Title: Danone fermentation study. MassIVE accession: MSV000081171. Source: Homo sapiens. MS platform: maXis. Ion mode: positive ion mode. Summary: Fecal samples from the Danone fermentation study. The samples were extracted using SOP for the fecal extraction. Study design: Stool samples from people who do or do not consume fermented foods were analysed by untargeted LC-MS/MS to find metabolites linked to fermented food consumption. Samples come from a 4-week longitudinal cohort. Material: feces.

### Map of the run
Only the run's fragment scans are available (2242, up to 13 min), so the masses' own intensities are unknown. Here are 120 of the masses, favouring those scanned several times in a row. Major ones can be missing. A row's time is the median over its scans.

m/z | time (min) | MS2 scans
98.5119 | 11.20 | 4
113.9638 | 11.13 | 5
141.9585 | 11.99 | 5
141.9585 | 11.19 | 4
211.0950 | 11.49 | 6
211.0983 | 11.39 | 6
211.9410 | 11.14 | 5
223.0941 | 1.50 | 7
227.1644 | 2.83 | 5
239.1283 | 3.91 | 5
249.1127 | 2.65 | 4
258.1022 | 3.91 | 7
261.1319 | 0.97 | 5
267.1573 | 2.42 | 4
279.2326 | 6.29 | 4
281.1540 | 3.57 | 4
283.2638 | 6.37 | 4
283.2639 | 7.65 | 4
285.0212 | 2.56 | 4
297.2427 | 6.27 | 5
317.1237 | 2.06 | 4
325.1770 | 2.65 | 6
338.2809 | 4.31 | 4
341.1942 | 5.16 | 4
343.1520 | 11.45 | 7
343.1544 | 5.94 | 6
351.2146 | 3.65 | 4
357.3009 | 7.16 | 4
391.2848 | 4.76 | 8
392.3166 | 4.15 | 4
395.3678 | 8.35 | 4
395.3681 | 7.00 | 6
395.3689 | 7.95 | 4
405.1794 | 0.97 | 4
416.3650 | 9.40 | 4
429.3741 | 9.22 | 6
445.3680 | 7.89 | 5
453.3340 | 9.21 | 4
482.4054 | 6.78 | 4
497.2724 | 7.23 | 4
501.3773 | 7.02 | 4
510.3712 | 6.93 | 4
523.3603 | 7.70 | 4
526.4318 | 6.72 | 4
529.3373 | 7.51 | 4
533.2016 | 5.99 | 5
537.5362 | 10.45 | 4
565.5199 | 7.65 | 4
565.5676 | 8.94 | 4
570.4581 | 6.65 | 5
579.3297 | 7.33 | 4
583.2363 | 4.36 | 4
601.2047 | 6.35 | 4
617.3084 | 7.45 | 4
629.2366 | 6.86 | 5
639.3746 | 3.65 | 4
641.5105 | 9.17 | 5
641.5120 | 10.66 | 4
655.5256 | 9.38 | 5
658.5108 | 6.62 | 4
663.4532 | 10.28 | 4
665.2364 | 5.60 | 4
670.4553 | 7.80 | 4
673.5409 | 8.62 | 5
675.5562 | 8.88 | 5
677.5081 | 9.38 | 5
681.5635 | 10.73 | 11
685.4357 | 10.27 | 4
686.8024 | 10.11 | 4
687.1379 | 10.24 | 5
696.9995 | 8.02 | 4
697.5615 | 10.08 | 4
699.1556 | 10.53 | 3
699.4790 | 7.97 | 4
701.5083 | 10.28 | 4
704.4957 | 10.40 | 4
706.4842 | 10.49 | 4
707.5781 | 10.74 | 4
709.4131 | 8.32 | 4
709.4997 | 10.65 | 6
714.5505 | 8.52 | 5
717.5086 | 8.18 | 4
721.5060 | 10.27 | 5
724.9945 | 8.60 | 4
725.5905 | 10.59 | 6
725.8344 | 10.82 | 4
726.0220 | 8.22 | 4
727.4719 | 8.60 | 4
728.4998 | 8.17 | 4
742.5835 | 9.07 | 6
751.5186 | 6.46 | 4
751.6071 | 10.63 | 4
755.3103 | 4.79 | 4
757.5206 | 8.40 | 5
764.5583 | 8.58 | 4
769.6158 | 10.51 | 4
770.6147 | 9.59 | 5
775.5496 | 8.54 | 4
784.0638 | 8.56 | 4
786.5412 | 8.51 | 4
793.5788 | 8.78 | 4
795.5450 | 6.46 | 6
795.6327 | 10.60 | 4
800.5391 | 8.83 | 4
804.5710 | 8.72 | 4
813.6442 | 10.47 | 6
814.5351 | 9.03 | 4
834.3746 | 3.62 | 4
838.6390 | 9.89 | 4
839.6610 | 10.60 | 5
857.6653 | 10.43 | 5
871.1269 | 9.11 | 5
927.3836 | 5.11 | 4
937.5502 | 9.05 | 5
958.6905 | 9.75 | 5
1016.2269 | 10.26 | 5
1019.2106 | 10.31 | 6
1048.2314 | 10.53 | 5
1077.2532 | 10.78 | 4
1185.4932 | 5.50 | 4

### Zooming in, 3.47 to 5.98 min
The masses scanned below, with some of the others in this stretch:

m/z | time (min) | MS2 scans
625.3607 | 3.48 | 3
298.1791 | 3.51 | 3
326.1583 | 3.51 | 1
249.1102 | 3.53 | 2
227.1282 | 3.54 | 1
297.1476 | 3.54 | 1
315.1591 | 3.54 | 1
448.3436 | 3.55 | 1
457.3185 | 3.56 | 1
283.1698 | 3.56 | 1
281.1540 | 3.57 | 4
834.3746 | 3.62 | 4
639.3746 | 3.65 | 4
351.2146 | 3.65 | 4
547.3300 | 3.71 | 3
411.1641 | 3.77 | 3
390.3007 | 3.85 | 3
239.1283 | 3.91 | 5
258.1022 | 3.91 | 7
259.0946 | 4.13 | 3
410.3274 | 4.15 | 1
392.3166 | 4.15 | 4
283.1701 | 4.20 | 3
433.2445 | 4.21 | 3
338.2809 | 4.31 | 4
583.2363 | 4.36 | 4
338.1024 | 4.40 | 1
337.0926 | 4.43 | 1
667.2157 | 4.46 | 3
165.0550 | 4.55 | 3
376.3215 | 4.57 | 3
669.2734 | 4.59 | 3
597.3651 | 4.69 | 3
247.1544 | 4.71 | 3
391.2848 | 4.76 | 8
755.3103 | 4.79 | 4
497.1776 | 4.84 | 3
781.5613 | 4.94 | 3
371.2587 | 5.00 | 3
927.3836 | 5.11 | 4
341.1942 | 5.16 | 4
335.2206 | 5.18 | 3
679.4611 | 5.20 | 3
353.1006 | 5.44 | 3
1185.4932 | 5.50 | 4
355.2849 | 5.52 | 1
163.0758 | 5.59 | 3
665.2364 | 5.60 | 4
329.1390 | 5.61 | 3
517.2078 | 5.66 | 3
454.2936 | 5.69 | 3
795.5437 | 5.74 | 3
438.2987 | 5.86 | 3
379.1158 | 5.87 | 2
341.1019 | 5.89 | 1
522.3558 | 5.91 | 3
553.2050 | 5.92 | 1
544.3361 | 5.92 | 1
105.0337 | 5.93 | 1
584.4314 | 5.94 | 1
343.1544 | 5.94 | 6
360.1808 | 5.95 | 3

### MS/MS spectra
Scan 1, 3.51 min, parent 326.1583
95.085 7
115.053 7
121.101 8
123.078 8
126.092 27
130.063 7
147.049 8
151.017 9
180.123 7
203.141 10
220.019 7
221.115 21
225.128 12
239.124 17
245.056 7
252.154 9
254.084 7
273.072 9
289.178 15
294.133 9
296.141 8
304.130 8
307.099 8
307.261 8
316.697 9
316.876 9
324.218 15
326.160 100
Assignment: Mass differences fit CH4O to 294.133, C8H13NO5 to 123.078. Ion formula probably C16H24NO6+. The call may need more than this one scan.

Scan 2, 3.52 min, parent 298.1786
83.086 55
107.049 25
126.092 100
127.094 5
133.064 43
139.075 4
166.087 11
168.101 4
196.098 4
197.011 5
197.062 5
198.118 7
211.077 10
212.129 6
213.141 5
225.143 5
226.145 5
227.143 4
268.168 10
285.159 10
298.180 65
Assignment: Ion formula probably C19H24NO2+. Confidence 0.70.

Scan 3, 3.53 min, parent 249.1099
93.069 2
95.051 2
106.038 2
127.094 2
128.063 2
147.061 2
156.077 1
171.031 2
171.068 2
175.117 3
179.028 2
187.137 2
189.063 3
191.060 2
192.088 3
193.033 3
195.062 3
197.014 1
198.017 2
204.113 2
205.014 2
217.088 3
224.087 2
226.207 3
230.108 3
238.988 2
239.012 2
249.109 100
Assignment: Ion formula probably C12H18NaO4+. This scan alone may not settle the call.

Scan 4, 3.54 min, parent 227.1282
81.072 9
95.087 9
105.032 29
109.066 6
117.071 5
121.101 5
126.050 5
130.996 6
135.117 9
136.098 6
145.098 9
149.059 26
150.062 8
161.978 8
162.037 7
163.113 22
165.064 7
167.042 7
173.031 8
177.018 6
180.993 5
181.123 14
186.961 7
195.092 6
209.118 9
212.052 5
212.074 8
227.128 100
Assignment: Mass differences fit H2O to 209.118, CH2O2 to 181.123, CH2O2 + H2O to 163.113, C5H8O4 to 95.087. Ion formula probably C12H19O4+.

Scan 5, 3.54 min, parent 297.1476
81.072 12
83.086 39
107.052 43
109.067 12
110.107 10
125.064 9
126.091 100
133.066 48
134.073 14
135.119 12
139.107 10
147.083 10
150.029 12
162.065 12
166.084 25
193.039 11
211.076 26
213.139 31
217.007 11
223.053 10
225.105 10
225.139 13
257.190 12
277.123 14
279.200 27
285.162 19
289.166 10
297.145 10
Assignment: The ion is C19H21O3+. This scan alone may not settle the call. Some main peaks are unassigned, so the spectrum may be mixed.

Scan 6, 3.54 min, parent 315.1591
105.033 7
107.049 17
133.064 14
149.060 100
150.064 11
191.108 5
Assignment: Fragments: 149.060 C9H9O2+, 107.049 C7H7O+. [M+H]+ of C19H22O4; probably Platyphyllonol, O=C(CCc1ccc(O)cc1)CC(O)CCc1ccc(O)cc1 or a near isomer. Confidence 0.80.
Ranked candidates for C19H22O4 [M+H]+: Platyphyllonol, O=C(CCc1ccc(O)cc1)CC(O)CCc1ccc(O)cc1 0.35; something else 0.65

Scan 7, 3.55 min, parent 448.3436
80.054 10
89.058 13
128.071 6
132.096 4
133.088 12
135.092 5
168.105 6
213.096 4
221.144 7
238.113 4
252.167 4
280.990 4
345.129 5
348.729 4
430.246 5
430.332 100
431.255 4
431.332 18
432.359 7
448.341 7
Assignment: Mass differences fit H2O to 430.332. Assigned ions: 430.332 C27H44NO3+, 128.071 C6H10NO2+. Ion formula probably C27H46NO4+. Confidence 0.86. Class: Steroids and steroid derivatives.

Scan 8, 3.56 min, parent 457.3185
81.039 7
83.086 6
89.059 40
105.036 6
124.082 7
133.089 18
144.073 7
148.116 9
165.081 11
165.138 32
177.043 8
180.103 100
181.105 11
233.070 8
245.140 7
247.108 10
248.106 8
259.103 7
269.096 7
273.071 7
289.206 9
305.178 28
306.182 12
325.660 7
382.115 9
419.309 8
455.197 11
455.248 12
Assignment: Small ions: 165.138 C10H17N2+, 89.059 C4H9O2+, 83.086 C6H11+. Often a marker: 89.059 (polyethylene glycol unit); isomers are possible. No formula scored well. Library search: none.

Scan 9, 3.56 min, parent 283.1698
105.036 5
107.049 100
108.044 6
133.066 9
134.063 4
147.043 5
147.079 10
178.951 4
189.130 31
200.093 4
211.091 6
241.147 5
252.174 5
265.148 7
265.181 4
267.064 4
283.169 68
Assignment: Ion formula probably C19H23O2+. Confidence 0.79.

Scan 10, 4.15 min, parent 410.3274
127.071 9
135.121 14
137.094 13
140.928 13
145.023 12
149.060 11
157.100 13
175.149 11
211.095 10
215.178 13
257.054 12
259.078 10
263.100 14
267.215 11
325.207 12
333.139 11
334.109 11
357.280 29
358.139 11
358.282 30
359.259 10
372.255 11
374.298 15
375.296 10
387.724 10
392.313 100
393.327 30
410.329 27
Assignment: Ion formula probably C24H44NO4+.

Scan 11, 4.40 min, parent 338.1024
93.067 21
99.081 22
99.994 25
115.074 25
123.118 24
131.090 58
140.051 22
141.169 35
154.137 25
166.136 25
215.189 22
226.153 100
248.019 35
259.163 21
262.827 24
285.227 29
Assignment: Small ions: 123.118 C9H15+, 99.081 C6H11O+. No formula scored well. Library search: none.

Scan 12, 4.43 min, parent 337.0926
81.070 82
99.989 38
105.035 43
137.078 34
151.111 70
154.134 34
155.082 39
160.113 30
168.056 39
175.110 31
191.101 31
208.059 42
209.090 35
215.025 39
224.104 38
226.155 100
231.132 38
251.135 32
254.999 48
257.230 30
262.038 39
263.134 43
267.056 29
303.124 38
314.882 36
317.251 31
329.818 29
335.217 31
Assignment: Small ions: 154.134 C8H16N3+, 81.070 C6H9+. No formula scored well. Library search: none.

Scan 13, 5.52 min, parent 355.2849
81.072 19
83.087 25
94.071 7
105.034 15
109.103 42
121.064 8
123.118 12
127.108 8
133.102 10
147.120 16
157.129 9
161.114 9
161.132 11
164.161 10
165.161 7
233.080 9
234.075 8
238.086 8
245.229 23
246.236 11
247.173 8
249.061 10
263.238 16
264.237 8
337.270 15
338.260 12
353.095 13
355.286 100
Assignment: Ion formula probably C21H39O4+.

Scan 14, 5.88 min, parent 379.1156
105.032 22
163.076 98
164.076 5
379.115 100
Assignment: Ion formula probably C20H20NaO6+. This scan alone may not settle the call. Confidence 0.81.

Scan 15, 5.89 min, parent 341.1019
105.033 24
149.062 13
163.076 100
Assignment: Ion formula probably C19H17O6+. This scan alone may not settle the call. Confidence 0.84.

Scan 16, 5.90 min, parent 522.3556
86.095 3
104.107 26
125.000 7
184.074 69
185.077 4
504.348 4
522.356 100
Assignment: [M+H]+ of LPC 18:1, C26H52NO7P (rule-based lipid annotation).

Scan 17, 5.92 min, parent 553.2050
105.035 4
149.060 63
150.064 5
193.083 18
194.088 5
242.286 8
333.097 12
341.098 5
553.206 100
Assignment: Ion formula probably C28H34NaO10+. This scan alone may not settle the call. Confidence 0.81.
Ranked candidates for C28H34O10 [M+Na]+: O=C(CCCCC(=O)OCCOCCC(=O)Oc1ccccc1)OCCOCCOC(=O)c1ccccc1 0.15; bis[2-(2-benzoyloxyethoxy)ethyl] hexanedioate, O=C(CCCCC(=O)OCCOCCOC(=O)c1ccccc1)OCCOCCOC(=O)c1ccccc1 0.12; something else 0.73

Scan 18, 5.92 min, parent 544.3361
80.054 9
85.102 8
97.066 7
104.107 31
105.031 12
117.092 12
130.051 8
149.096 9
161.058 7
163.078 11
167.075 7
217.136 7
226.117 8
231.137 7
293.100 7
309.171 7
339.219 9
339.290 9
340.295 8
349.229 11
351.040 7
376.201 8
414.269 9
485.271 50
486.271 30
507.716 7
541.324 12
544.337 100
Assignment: Comes out with scan 16, and together they fit one molecule, C26H52NO7P, as [M+H]+ there and [M+Na]+ here. The ion is then C26H52NNaO7P+.

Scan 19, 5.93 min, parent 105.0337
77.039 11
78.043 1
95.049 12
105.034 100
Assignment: Mass differences fit CO to 77.039. The ion is C7H5O+. This scan alone may not settle the call.

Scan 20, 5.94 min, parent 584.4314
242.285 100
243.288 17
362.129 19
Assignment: Ranked ion formulas (unconfirmed): C36H58NO5+ 0.38. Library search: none.

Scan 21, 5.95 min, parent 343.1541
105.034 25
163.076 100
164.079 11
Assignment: [M+H]+ of C20H22O5; probably Di(propylene glycol) dibenzoate, CC(COCC(C)OC(=O)c1ccccc1)OC(=O)c1ccccc1 or a near isomer. Confidence 0.84.
Ranked candidates for C20H22O5 [M+H]+: Di(propylene glycol) dibenzoate, CC(COCC(C)OC(=O)c1ccccc1)OC(=O)c1ccccc1 0.34; 2-(2-benzoyloxypropoxy)propyl benzoate, CC(COC(=O)c1ccccc1)OCC(C)OC(=O)c1ccccc1 0.11; 3-(3-benzoyloxypropoxy)propyl benzoate, O=C(OCCCOCCCOC(=O)c1ccccc1)c1ccccc1 0.10; 2-(1-benzoyloxypropan-2-yloxy)propyl benzoate, CC(COC(=O)c1ccccc1)OC(C)COC(=O)c1ccccc1 0.09; something else 0.36

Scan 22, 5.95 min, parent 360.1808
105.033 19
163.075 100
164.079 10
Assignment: Comes out with scan 21, and together they fit one molecule, C20H22O5, as [M+H]+ there and [M+NH4]+ here. Fragment formulas: 163.075 C10H11O2+, 105.033 C7H5O+. [M+NH4]+ of C20H22O5; best candidate, uncertain: Di(propylene glycol) dibenzoate, CC(COCC(C)OC(=O)c1ccccc1)OC(=O)c1ccccc1. Confidence 0.51. Class: Benzene and substituted derivatives.
Ranked candidates for C20H22O5 [M+NH4]+: Di(propylene glycol) dibenzoate, CC(COCC(C)OC(=O)c1ccccc1)OC(=O)c1ccccc1 0.51; 2-(2-benzoyloxypropoxy)propyl benzoate, CC(COC(=O)c1ccccc1)OCC(C)OC(=O)c1ccccc1 0.14; 2-(1-benzoyloxypropan-2-yloxy)propyl benzoate, CC(COC(=O)c1ccccc1)OC(C)COC(=O)c1ccccc1 0.06; 3-(3-benzoyloxypropoxy)propyl benzoate, O=C(OCCCOCCCOC(=O)c1ccccc1)c1ccccc1 0.04; something else 0.25

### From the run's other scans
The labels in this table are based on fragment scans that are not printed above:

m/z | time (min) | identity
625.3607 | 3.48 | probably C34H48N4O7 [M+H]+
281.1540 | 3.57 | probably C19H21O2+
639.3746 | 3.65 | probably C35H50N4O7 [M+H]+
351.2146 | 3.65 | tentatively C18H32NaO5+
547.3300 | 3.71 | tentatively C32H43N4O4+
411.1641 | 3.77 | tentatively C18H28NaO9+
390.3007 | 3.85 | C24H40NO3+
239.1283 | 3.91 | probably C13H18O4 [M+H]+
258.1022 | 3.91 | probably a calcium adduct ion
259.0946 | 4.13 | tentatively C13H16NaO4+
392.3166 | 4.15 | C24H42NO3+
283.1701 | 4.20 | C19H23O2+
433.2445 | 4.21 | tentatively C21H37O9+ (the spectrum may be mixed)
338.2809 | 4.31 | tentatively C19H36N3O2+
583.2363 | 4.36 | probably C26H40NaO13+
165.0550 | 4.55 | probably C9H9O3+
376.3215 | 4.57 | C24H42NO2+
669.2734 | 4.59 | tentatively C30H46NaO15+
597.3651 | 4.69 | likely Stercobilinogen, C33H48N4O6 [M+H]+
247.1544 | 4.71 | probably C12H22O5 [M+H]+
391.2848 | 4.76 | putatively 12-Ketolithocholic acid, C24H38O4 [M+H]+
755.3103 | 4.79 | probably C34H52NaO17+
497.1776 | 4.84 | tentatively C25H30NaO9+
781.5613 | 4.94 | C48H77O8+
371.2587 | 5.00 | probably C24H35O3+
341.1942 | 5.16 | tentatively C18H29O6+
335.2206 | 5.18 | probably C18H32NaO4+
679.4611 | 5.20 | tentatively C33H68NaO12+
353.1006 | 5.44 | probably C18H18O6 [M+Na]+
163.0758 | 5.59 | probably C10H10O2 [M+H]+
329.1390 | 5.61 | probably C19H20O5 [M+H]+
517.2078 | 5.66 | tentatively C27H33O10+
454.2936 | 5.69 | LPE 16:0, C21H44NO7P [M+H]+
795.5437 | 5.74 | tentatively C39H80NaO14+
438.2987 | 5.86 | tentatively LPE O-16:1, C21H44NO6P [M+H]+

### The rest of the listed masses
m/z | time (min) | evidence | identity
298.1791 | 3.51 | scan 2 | tentatively C19H24NO2+
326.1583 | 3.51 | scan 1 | tentatively C16H24NO6+
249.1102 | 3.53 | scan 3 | tentatively C12H18NaO4+
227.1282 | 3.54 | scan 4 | tentatively C12H19O4+
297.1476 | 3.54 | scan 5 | probably C19H21O3+ (the spectrum may be mixed)
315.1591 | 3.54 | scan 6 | likely Platyphyllonol or an isomer, C19H22O4 [M+H]+
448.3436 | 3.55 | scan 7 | tentatively C27H46NO4+
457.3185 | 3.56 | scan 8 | no label
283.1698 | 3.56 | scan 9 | tentatively C19H23O2+
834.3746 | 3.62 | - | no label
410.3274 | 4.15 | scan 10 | tentatively C24H44NO4+
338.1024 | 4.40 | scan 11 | no label
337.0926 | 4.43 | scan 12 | no label
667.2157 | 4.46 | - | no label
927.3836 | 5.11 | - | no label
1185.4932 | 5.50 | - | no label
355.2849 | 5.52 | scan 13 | tentatively C21H39O4+
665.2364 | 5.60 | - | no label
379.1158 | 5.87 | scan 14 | tentatively C20H20NaO6+
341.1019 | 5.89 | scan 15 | tentatively C19H17O6+
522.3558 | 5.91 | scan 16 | LPC 18:1, C26H52NO7P [M+H]+
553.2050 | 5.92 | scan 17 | tentatively C28H34NaO10+
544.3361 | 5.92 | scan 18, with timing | probably [M+Na]+ of the molecule that gives 522.3558 (LPC 18:1)
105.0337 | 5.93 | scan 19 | probably C7H5O+
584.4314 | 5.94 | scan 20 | no label
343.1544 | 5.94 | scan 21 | likely Di(propylene glycol) dibenzoate or an isomer, C20H22O5 [M+H]+, usually a lab contaminant
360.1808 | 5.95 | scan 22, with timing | probably [M+NH4]+ of the molecule that gives 343.1544 (likely Di(propylene glycol) dibenzoate or an isomer), usually a lab contaminant

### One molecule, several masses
- At 5.91 min, 2 masses probably come from one molecule, LPC 18:1 (C26H52NO7P): 522.3558 [M+H]+ and 544.3361 [M+Na]+.
- At 5.94 min, 2 masses probably come from one molecule, likely Di(propylene glycol) dibenzoate or an isomer (C20H22O5), usually a lab contaminant: 343.1544 [M+H]+ and 360.1808 [M+NH4]+.